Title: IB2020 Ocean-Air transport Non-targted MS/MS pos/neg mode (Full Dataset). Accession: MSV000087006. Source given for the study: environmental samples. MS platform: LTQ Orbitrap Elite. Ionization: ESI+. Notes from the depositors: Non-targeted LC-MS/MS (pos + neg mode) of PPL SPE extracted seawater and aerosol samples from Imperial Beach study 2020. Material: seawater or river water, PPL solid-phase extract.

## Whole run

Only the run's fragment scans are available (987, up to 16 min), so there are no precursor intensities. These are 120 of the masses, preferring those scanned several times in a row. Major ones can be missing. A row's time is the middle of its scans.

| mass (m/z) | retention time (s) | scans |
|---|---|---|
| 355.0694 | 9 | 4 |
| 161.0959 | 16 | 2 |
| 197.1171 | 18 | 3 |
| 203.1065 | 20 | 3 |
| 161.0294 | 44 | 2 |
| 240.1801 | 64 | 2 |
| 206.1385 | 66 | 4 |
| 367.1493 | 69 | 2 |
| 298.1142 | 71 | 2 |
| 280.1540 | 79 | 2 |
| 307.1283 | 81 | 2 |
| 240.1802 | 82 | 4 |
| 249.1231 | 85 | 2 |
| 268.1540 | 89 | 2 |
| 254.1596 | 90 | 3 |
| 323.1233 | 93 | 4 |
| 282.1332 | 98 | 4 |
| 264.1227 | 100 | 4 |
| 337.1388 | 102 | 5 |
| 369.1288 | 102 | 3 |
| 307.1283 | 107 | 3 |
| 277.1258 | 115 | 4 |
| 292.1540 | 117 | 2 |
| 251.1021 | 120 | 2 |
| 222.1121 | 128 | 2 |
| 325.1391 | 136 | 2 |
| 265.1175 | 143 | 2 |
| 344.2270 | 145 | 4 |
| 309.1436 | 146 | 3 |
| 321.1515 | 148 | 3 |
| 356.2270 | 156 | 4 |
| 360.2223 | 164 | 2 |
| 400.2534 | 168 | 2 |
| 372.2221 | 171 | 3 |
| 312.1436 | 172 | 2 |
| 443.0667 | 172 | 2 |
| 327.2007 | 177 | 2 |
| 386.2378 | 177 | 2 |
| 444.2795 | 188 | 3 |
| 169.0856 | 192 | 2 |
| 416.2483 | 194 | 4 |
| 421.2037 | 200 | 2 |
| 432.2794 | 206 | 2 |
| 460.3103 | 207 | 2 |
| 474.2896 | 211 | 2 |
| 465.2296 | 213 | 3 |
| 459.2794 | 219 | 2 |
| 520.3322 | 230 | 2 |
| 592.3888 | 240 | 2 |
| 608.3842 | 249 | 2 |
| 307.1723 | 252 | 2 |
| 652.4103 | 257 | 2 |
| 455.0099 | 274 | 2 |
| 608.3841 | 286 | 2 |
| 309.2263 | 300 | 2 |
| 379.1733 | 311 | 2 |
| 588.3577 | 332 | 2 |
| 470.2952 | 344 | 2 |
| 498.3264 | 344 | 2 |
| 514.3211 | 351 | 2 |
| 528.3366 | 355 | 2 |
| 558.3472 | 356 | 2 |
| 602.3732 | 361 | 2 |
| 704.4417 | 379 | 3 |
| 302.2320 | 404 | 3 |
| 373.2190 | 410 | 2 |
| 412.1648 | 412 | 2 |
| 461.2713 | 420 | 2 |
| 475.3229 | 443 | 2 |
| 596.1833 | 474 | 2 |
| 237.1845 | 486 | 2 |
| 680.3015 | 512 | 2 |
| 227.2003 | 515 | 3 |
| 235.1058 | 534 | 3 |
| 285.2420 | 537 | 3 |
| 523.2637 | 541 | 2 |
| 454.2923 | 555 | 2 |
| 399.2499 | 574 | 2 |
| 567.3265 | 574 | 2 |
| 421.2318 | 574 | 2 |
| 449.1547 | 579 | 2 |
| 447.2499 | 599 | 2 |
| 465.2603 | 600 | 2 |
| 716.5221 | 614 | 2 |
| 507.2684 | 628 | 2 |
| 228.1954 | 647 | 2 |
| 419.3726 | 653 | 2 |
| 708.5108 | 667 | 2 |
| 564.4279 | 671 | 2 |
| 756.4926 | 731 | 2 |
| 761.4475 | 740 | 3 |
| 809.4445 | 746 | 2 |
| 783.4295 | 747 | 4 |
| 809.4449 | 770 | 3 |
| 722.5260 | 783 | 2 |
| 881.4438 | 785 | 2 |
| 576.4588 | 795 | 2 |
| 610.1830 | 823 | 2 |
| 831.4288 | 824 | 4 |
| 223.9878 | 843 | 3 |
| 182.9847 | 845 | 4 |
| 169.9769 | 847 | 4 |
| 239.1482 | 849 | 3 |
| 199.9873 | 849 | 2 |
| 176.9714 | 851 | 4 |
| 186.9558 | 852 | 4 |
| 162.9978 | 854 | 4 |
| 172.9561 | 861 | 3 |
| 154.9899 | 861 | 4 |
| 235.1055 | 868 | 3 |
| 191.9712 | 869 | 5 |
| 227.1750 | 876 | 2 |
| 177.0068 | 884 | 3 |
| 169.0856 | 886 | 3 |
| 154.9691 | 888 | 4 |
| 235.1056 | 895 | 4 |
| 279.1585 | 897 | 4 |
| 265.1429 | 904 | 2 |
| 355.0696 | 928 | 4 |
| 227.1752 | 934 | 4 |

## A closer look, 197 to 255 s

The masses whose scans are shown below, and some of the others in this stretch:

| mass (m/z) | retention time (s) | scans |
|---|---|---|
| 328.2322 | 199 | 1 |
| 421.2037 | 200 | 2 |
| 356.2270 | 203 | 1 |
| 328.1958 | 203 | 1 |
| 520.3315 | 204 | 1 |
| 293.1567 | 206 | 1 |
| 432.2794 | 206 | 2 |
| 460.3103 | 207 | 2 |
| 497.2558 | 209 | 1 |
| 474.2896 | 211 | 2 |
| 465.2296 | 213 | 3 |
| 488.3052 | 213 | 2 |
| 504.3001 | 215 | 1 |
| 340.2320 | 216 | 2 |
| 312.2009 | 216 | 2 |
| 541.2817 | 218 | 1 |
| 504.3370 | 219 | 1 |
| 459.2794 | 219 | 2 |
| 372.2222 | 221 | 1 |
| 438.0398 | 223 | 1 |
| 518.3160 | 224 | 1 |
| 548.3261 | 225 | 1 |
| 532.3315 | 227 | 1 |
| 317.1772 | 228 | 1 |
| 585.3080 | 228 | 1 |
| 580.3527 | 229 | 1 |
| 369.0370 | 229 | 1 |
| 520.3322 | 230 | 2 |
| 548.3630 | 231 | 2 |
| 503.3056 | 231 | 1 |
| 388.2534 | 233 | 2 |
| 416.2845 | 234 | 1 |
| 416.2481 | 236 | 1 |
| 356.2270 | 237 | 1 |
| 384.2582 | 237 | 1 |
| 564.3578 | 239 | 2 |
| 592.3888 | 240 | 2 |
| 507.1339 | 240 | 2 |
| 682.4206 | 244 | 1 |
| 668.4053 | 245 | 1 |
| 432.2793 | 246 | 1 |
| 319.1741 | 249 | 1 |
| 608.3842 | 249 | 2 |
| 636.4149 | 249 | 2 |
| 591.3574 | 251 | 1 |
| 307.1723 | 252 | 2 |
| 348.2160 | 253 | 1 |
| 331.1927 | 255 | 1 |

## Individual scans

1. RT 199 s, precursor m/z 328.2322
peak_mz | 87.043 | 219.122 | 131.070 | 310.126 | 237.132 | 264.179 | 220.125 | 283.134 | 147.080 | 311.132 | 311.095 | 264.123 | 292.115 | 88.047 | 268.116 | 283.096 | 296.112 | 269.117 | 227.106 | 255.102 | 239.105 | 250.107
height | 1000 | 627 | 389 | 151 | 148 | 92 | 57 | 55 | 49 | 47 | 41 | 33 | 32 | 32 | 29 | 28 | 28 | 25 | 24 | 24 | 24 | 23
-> [M+NH4]+ of C14H30O7; best candidate, uncertain: CCOCCOCCOCCOCCOCCOCCO. This scan alone may not settle the call.
Fragment ions:
  87.043 = C4H7O2+
  131.070 = C6H11O3+
  147.080 = C10H11O+
  264.179 = C12H26NO5+
Structure candidates for C14H30O7 [M+NH4]+, most likely first:
  57% CCOCCOCCOCCOCCOCCOCCO
  43% not listed

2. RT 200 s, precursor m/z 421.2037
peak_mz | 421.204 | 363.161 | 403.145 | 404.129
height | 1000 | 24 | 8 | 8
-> Likely formula C17H34O10 ([M+Na]+, ion C17H34NaO10+). This ion alone may not settle the call.
Fragment ions:
  363.161 = C14H28NaO9+ (C3H6O lost)
  421.204 = C17H34NaO10+ precursor

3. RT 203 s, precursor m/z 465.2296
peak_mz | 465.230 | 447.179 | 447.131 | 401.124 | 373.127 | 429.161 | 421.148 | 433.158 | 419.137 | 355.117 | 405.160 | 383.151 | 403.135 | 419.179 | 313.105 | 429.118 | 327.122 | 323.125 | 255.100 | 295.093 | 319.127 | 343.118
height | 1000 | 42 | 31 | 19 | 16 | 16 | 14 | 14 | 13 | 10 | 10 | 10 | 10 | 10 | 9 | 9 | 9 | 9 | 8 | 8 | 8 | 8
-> Tentative composition C19H38NaO11+. This ion alone may not settle the call.

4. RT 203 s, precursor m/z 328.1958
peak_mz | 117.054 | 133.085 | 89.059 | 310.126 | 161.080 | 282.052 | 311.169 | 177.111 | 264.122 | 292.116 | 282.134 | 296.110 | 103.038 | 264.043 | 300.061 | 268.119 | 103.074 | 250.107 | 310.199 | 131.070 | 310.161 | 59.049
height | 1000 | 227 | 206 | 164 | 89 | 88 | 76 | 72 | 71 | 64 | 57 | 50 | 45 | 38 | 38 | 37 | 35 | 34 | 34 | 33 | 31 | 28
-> [M+NH4]+ of C13H26O8, probably COC(=O)COCCOCCOCCOCCOCCO.
Fragment ions:
  89.059 = C4H9O2+ from *CCOCCO
  103.038 = C4H7O3+
  117.054 = C5H9O3+
  133.085 = C6H13O3+ from *CCOCCOCCO
  161.080 = C7H13O4+
  177.111 = C8H17O4+ from *CCOCCOCCOCCO
Structure candidates for C13H26O8 [M+NH4]+, most likely first:
  70% COC(=O)COCCOCCOCCOCCOCCO
  30% not listed

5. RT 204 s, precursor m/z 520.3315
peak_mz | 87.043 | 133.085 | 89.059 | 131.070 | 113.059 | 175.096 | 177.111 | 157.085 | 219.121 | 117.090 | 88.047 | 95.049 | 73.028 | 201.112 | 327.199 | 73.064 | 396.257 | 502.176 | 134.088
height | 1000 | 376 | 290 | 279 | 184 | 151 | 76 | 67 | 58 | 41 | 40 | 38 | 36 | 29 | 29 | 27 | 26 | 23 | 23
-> [M+NH4]+ of C22H46O12; best candidate, uncertain: undecaethylene glycol, OCCOCCOCCOCCOCCOCCOCCOCCOCCOCCOCCO. Likely class: Organooxygen compounds.
Fragment ions:
  87.043 = C4H7O2+
  89.059 = C4H9O2+
  113.059 = C6H9O2+
  117.090 = C6H13O2+
  131.070 = C6H11O3+
  133.085 = C6H13O3+
  157.085 = C8H13O3+
  175.096 = C8H15O4+
  177.111 = C8H17O4+
  219.121 = C10H19O5+
Structure candidates for C22H46O12 [M+NH4]+, most likely first:
  70% undecaethylene glycol, OCCOCCOCCOCCOCCOCCOCCOCCOCCOCCOCCO
  30% not listed

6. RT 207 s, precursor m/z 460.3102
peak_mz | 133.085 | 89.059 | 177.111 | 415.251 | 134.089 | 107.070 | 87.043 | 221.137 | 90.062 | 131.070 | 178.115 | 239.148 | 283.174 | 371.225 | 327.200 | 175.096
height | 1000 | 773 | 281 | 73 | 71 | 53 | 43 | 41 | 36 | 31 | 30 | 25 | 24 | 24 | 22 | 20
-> [M+NH4]+ of C20H42O10; best candidate, uncertain: PEG-10EO, CCOCCOCCOCCOCCOCCOCCOCCOCCOCCO.
Fragment ions:
  87.043 = C4H7O2+
  89.059 = C4H9O2+
  107.070 = C4H11O3+
  133.085 = C6H13O3+
  177.111 = C8H17O4+
  221.137 = C10H21O5+
  415.251 = C18H39O10+ (C2H7N lost)
Structure candidates for C20H42O10 [M+NH4]+, most likely first:
  55% PEG-10EO, CCOCCOCCOCCOCCOCCOCCOCCOCCOCCO
  45% not listed

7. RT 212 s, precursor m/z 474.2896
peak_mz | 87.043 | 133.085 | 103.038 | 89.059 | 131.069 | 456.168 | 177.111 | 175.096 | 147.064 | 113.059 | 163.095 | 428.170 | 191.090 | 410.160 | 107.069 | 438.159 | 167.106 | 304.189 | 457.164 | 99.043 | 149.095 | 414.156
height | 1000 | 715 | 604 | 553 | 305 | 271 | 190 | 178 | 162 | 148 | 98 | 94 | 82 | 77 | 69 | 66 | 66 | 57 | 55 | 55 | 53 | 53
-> Likely formula C20H40O11 ([M+NH4]+, ion C20H44NO11+).
Fragment ions:
  87.043 = C4H7O2+
  89.059 = C4H9O2+
  99.043 = C5H7O2+
  103.038 = C4H7O3+
  107.069 = C4H11O3+
  113.059 = C6H9O2+
  131.069 = C6H11O3+
  133.085 = C6H13O3+
  147.064 = C6H11O4+
  149.095 = C10H13O+
  163.095 = C7H15O4+
  167.106 = C10H15O2+
  175.096 = C8H15O4+
  177.111 = C8H17O4+
  191.090 = C8H15O5+
Structure candidates for C20H40O11 [M+NH4]+, most likely first:
  11% CCOC(=O)COCCOCCOCCOCCOCCOCCOCCOCCO (in silico)
  4% COC(=O)CCOCCOCCOCCOCCOCCOCCOCCOCCO
  85% not listed

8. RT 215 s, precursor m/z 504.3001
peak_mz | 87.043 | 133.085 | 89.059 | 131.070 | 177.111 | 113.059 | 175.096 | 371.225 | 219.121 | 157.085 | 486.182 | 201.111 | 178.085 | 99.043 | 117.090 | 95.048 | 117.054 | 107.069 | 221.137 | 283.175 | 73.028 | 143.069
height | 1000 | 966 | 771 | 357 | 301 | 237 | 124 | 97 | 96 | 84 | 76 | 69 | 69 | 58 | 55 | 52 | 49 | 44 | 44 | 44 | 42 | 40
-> Likely formula C21H42O12 ([M+NH4]+, ion C21H46NO12+).
Fragment ions:
  73.028 = C3H5O2+
  87.043 = C4H7O2+
  89.059 = C4H9O2+
  95.048 = C6H7O+
  99.043 = C5H7O2+
  107.069 = C4H11O3+
  113.059 = C6H9O2+
  117.054 = C5H9O3+
  117.090 = C6H13O2+
  131.070 = C6H11O3+
  133.085 = C6H13O3+
  157.085 = C8H13O3+
  175.096 = C8H15O4+
  177.111 = C8H17O4+
  178.085 = C10H12NO2+
  201.111 = C10H17O4+
  219.121 = C10H19O5+
  221.137 = C10H21O5+
  371.225 = C16H35O9+
Structure candidates for C21H42O12 [M+NH4]+, most likely first:
  13% O=C(O)CCOCCOCCOCCOCCOCCOCCOCCOCCOCCO
  12% COC(=O)COCCOCCOCCOCCOCCOCCOCCOCCOCCO
  75% not listed

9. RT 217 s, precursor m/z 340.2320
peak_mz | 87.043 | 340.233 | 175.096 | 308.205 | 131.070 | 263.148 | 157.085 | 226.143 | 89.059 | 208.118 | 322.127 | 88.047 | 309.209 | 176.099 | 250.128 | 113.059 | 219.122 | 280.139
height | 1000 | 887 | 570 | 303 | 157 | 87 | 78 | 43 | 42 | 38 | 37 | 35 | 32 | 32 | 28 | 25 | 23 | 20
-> Neutral losses: CH4O to 308.205. Small ions: 131.070 C6H11O3+, 87.043 C4H7O2+. Candidate ion formulas, none certain: C15H34NO7+, score 0.30.

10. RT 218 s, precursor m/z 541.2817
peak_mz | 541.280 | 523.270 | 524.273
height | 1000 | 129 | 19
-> Likely formula C22H46O13 ([M+Na]+, ion C22H46NaO13+). This ion alone may not settle the call.
Fragment ions:
  523.270 = C22H44NaO12+ (H2O lost)
  541.280 = C22H46NaO13+ precursor

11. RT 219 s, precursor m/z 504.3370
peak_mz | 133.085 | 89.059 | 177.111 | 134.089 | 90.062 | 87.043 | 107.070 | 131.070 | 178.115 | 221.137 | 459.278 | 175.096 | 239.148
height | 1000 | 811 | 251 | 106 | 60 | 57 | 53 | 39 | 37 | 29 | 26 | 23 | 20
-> [M+NH4]+ of C22H46O11; best candidate, uncertain: CCOCCOCCOCCOCCOCCOCCOCCOCCOCCOCCO.
Fragment ions:
  87.043 = C4H7O2+
  89.059 = C4H9O2+
  107.070 = C4H11O3+
  133.085 = C6H13O3+
  177.111 = C8H17O4+
Structure candidates for C22H46O11 [M+NH4]+, most likely first:
  63% CCOCCOCCOCCOCCOCCOCCOCCOCCOCCOCCO
  3% OCCOCCOCCOCCOCCCCOCCOCCOCCOCCOCCO
  34% not listed

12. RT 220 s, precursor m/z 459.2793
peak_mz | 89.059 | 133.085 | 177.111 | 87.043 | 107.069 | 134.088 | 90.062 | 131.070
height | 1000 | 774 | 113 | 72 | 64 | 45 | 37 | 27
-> [M+H]+ of C20H42O11, probably decaethylene glycol, OCCOCCOCCOCCOCCOCCOCCOCCOCCOCCO.
Fragment ions:
  87.043 = C4H7O2+
  89.059 = C4H9O2+ from *CCOCCO
  107.069 = C4H11O3+ from *OCCOCCO
  133.085 = C6H13O3+ from *CCOCCOCCO
  177.111 = C8H17O4+ from *CCOCCOCCOCCO
Structure candidates for C20H42O11 [M+H]+, most likely first:
  72% decaethylene glycol, OCCOCCOCCOCCOCCOCCOCCOCCOCCOCCO
  28% not listed

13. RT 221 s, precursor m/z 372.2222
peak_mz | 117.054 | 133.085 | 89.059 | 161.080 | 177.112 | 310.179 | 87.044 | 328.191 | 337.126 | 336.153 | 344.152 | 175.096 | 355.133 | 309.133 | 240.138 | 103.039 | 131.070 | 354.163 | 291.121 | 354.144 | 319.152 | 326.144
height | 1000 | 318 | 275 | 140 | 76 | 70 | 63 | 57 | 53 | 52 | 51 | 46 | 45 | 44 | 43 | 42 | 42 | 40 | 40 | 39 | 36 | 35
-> Candidate ion formulas, none certain: C15H34NO9+, score 0.69. Under C15H34NO9+: assigned product ions: 177.112 C8H17O4+, 175.096 C8H15O4+, 161.080 C7H13O4+, 133.085 C6H13O3+, 131.070 C6H11O3+, 117.054 C5H9O3+, 103.039 C4H7O3+, 89.059 C4H9O2+, 87.044 C4H7O2+.

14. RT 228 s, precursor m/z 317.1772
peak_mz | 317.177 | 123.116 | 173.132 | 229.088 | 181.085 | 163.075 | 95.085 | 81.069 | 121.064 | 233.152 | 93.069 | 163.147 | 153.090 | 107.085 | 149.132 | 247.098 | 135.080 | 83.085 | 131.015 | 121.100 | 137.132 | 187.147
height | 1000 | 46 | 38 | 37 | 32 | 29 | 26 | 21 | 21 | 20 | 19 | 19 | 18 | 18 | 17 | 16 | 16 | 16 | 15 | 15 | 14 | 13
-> Tentative composition C16H29O4S+. This ion alone may not settle the call.
Fragment ions:
  81.069 = C6H9+
  83.085 = C6H11+
  93.069 = C7H9+
  95.085 = C7H11+
  107.085 = C8H11+
  121.064 = C8H9O+
  121.100 = C9H13+
  123.116 = C9H15+
  131.015 = C5H7O2S+
  135.080 = C9H11O+
  137.132 = C10H17+
  149.132 = C11H17+
  153.090 = C9H13O2+
  163.075 = C10H11O2+
  163.147 = C12H19+
  173.132 = C13H17+
  181.085 = C10H13O3+
  187.147 = C14H19+
  229.088 = C11H17O3S+ (C5H12O lost)
  233.152 = C15H21O2+
  247.098 = C11H19O4S+ (C5H10 lost)
  317.177 = C16H29O4S+ precursor

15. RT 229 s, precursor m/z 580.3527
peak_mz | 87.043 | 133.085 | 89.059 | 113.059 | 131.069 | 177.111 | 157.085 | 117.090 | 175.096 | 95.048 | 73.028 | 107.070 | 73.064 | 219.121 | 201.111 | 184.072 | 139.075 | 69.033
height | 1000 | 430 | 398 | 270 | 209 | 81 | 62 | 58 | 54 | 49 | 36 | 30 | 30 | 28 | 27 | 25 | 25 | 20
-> Tentative composition C24H54NO14+.
Fragment ions:
  87.043 = C4H7O2+
  89.059 = C4H9O2+
  95.048 = C6H7O+
  113.059 = C6H9O2+
  117.090 = C6H13O2+
  131.069 = C6H11O3+
  133.085 = C6H13O3+
  157.085 = C8H13O3+
  175.096 = C8H15O4+
  177.111 = C8H17O4+
Structure candidates for C24H50O14 [M+NH4]+, most likely first:
  20% OCCOCCOCCOCCOCCOCCOCCOCCOCCOCCOCCOCCOO
  4% OCCOCCOCCOCCOCCOCCOOCCOCCOCCOCCOCCOCCO
  76% not listed

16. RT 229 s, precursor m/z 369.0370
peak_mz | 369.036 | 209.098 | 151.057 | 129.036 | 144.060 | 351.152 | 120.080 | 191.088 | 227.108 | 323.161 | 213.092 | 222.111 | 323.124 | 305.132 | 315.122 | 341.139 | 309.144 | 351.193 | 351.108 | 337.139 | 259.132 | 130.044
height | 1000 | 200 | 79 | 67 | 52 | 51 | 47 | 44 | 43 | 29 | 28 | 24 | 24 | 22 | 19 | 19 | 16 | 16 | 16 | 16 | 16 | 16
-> Small ions: 120.080 C8H10N+.

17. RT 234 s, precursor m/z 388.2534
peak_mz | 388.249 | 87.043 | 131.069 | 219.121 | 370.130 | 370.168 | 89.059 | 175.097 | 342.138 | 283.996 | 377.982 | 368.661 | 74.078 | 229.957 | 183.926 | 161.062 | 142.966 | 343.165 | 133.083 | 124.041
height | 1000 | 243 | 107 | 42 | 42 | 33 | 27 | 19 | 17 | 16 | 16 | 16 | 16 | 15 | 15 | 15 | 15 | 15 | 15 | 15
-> Small ions: 131.069 C6H11O3+, 89.059 C4H9O2+, 87.043 C4H7O2+.

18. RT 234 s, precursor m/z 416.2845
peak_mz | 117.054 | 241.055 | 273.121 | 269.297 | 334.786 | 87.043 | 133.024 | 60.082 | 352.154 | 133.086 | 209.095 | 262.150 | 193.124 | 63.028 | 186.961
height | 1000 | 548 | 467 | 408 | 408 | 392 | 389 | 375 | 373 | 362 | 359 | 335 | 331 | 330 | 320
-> Tentative composition C18H42NO9+. This scan alone may not settle the call.

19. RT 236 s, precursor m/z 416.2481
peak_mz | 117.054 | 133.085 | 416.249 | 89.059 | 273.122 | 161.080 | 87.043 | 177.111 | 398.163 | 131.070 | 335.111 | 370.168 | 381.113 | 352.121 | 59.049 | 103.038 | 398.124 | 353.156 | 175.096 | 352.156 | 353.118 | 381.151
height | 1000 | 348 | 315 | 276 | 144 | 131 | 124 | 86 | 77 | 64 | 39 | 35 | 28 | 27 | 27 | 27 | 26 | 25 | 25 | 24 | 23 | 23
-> [M+NH4]+ of C17H34O10; best candidate, uncertain: COC(=O)COCCOCCOCCOCCOCCOCCOCCO. Likely class: Carboxylic acids and derivatives.
Fragment ions:
  87.043 = C4H7O2+
  89.059 = C4H9O2+
  117.054 = C5H9O3+
  131.070 = C6H11O3+
  133.085 = C6H13O3+
  161.080 = C7H13O4+
  177.111 = C8H17O4+
  416.249 = C17H38NO10+ precursor
Structure candidates for C17H34O10 [M+NH4]+, most likely first:
  68% COC(=O)COCCOCCOCCOCCOCCOCCOCCO
  4% O=C(O)CCOCCOCCOCCOCCOCCOCCOCCO
  28% not listed

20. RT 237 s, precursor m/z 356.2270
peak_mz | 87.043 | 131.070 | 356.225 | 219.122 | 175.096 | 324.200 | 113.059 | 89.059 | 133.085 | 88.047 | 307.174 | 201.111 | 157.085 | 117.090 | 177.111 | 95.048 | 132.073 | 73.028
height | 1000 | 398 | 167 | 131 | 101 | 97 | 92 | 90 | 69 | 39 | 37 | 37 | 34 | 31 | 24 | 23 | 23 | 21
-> Likely formula C15H30O8 ([M+NH4]+, ion C15H34NO8+).
Fragment ions:
  87.043 = C4H7O2+
  89.059 = C4H9O2+
  113.059 = C6H9O2+
  131.070 = C6H11O3+
  133.085 = C6H13O3+
  175.096 = C8H15O4+
  324.200 = C14H30NO7+ (CH4O lost)
  356.225 = C15H34NO8+ precursor

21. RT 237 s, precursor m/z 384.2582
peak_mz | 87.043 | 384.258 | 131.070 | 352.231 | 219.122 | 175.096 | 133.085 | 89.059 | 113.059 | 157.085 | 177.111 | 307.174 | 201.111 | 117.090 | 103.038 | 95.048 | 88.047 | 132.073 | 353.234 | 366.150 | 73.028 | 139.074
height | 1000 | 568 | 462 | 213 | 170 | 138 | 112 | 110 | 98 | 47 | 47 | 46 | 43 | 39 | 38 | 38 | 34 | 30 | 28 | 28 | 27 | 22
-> Tentative composition C17H38NO8+. This ion alone may not settle the call.
Fragment ions:
  87.043 = C4H7O2+
  89.059 = C4H9O2+
  113.059 = C6H9O2+
  131.070 = C6H11O3+
  133.085 = C6H13O3+
  157.085 = C8H13O3+
  175.096 = C8H15O4+
  177.111 = C8H17O4+
  201.111 = C10H17O4+
  307.174 = C14H27O7+
  352.231 = C16H34NO7+ (CH4O lost)
  384.258 = C17H38NO8+ precursor

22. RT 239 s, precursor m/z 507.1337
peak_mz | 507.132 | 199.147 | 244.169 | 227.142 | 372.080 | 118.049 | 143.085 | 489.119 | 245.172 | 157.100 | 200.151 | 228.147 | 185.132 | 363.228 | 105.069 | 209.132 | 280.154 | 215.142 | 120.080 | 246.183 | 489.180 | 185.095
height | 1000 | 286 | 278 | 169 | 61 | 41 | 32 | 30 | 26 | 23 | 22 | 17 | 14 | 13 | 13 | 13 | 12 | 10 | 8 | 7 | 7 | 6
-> Small ions: 157.100 C12H13+, 143.085 C11H11+, 118.049 C4H8NO3+.

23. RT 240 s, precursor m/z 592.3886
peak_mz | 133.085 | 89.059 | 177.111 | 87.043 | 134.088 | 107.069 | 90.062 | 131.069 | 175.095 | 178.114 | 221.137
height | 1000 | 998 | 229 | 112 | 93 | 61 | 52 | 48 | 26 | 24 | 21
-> Likely formula C26H54O13 ([M+NH4]+, ion C26H58NO13+).
Fragment ions:
  87.043 = C4H7O2+
  89.059 = C4H9O2+
  107.069 = C4H11O3+
  131.069 = C6H11O3+
  133.085 = C6H13O3+
  177.111 = C8H17O4+
Structure candidates for C26H54O13 [M+NH4]+, most likely first:
  43% CCOCCOCCOCCOCCOCCOCCOCCOCCOCCOCCOCCOCCO
  5% OCCOCCOCCOCCOCCOCCCCOCCOCCOCCOCCOCCOCCO
  52% not listed

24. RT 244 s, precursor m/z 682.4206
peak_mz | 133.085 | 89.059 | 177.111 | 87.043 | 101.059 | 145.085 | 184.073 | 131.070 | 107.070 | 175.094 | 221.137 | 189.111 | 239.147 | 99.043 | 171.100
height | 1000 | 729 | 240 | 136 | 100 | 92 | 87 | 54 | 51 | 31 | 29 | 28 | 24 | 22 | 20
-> Likely formula C29H60O16 ([M+NH4]+, ion C29H64NO16+).
Fragment ions:
  87.043 = C4H7O2+
  89.059 = C4H9O2+
  101.059 = C5H9O2+
  107.070 = C4H11O3+
  131.070 = C6H11O3+
  133.085 = C6H13O3+
  145.085 = C7H13O3+
  177.111 = C8H17O4+
Structure candidates for C29H60O16 [M+NH4]+, most likely first:
  9% OCCOCCOCCOCCOCCOCCOCCOCC(O)COCCOCCOCCOCCOCCOCCO (in silico)
  5% COC(O)COCCOCCOCCOCCOCCOCCOCCOCCOCCOCCOCCOCCOCCO
  3% OCCOCCOCCOCCOCCOCCOCC(O)CC(O)COCCOCCOCCOCCOCCOCCO (in silico)
  83% not listed

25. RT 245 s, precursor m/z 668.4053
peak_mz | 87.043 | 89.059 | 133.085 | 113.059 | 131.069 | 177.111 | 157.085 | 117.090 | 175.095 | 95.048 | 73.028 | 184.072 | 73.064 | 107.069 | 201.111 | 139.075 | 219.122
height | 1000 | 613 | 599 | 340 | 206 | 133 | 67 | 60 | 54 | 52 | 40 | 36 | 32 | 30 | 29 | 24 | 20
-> Tentative composition C28H62NO16+. This ion alone may not settle the call.
Fragment ions:
  87.043 = C4H7O2+
  89.059 = C4H9O2+
  95.048 = C6H7O+
  113.059 = C6H9O2+
  117.090 = C6H13O2+
  131.069 = C6H11O3+
  133.085 = C6H13O3+
  157.085 = C8H13O3+
  175.095 = C8H15O4+
  177.111 = C8H17O4+

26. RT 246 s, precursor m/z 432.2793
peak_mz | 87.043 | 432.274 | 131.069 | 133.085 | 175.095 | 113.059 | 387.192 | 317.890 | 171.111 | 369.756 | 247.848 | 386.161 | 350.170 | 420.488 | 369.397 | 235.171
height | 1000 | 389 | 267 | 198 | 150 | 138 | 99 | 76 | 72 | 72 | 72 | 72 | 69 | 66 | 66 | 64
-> [M+NH4]+ of C18H38O10; best candidate, uncertain: Nonaethylene glycol, OCCOCCOCCOCCOCCOCCOCCOCCOCCO.
Fragment ions:
  87.043 = C4H7O2+
  113.059 = C6H9O2+
  131.069 = C6H11O3+
  133.085 = C6H13O3+
  175.095 = C8H15O4+
  432.274 = C18H42NO10+ precursor
Structure candidates for C18H38O10 [M+NH4]+, most likely first:
  60% Nonaethylene glycol, OCCOCCOCCOCCOCCOCCOCCOCCOCCO
  40% not listed

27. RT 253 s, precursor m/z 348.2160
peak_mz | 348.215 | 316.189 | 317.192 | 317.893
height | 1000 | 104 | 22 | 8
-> Tentative composition C20H30NO4+.
Fragment ions:
  316.189 = C19H26NO3+ (CH4O lost)
  348.215 = C20H30NO4+ precursor

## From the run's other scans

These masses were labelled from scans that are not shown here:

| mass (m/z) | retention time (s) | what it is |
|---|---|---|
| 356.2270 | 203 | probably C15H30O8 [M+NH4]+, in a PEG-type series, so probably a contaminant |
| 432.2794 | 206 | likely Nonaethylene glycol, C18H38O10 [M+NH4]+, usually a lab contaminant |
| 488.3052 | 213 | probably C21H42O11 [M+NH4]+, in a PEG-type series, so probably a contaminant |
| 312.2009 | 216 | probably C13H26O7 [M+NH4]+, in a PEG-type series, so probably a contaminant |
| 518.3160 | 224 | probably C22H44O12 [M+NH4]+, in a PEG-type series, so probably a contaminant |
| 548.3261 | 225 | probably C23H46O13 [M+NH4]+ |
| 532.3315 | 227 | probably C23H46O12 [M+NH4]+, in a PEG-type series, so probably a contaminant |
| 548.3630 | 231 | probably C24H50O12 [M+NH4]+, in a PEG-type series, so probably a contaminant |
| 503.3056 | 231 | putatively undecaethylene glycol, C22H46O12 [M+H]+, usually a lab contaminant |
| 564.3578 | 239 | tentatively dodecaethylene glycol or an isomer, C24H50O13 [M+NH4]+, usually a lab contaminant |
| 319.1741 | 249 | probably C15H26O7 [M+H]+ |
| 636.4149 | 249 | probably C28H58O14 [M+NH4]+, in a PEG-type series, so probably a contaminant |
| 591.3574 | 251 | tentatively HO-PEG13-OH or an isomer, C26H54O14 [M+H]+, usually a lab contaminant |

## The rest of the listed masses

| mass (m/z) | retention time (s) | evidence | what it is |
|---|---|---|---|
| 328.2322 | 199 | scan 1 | tentatively CCOCCOCCOCCOCCOCCOCCO, C14H30O7 [M+NH4]+, usually a lab contaminant |
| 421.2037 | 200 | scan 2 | probably C17H34O10 [M+Na]+ |
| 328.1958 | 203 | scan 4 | likely COC(=O)COCCOCCOCCOCCOCCO, C13H26O8 [M+NH4]+, usually a lab contaminant |
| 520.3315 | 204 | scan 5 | tentatively undecaethylene glycol, C22H46O12 [M+NH4]+, usually a lab contaminant |
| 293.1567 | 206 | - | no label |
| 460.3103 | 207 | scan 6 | tentatively PEG-10EO, C20H42O10 [M+NH4]+, usually a lab contaminant |
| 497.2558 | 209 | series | probably a PEG-type polymer or detergent, in a series with steps of C2H4O |
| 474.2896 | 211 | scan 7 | probably C20H40O11 [M+NH4]+, in a PEG-type series, so probably a contaminant |
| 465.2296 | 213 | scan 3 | tentatively C19H38NaO11+ |
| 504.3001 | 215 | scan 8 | probably C21H42O12 [M+NH4]+ |
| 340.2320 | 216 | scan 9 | no label |
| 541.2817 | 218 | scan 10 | probably C22H46O13 [M+Na]+, in a PEG-type series, so probably a contaminant |
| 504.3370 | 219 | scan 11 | tentatively CCOCCOCCOCCOCCOCCOCCOCCOCCOCCOCCO, C22H46O11 [M+NH4]+, usually a lab contaminant |
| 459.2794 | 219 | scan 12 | likely decaethylene glycol, C20H42O11 [M+H]+, usually a lab contaminant |
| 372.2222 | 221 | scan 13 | no label |
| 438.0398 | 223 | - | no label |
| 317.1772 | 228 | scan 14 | tentatively C16H29O4S+ |
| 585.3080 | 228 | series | probably a PEG-type polymer or detergent, in a series with steps of C2H4O |
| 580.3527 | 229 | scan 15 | tentatively C24H54NO14+ |
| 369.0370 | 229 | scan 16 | no label |
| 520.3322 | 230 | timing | probably [M+NH4]+ of the molecule that gives 503.3056 (putatively undecaethylene glycol), usually a lab contaminant |
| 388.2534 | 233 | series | probably a PEG-type polymer or detergent, in a series with steps of C2H4O |
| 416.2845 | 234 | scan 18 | tentatively C18H42NO9+, in a PEG-type series, so probably a contaminant |
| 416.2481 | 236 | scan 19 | tentatively COC(=O)COCCOCCOCCOCCOCCOCCOCCO, C17H34O10 [M+NH4]+, usually a lab contaminant |
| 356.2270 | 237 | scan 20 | probably C15H30O8 [M+NH4]+, in a PEG-type series, so probably a contaminant |
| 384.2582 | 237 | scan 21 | tentatively C17H38NO8+ |
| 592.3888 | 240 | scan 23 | probably C26H54O13 [M+NH4]+, in a PEG-type series, so probably a contaminant |
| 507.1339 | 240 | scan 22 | no label |
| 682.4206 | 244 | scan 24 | probably C29H60O16 [M+NH4]+ |
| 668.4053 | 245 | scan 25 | tentatively C28H62NO16+ |
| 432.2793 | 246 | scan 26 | tentatively Nonaethylene glycol, C18H38O10 [M+NH4]+, usually a lab contaminant |
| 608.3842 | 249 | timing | probably [M+NH4]+ of the molecule that gives 591.3574 (tentatively HO-PEG13-OH or an isomer), usually a lab contaminant |
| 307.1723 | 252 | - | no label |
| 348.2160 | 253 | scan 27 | tentatively C20H30NO4+ |
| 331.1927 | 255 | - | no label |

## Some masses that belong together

- At 231 s, 2 masses probably come from one molecule, putatively undecaethylene glycol (C22H46O12), usually a lab contaminant: 503.3056 [M+H]+ and 520.3322 [M+NH4]+.
- At 251 s, 2 masses probably come from one molecule, tentatively HO-PEG13-OH or an isomer (C26H54O14), usually a lab contaminant: 591.3574 [M+H]+ and 608.3842 [M+NH4]+.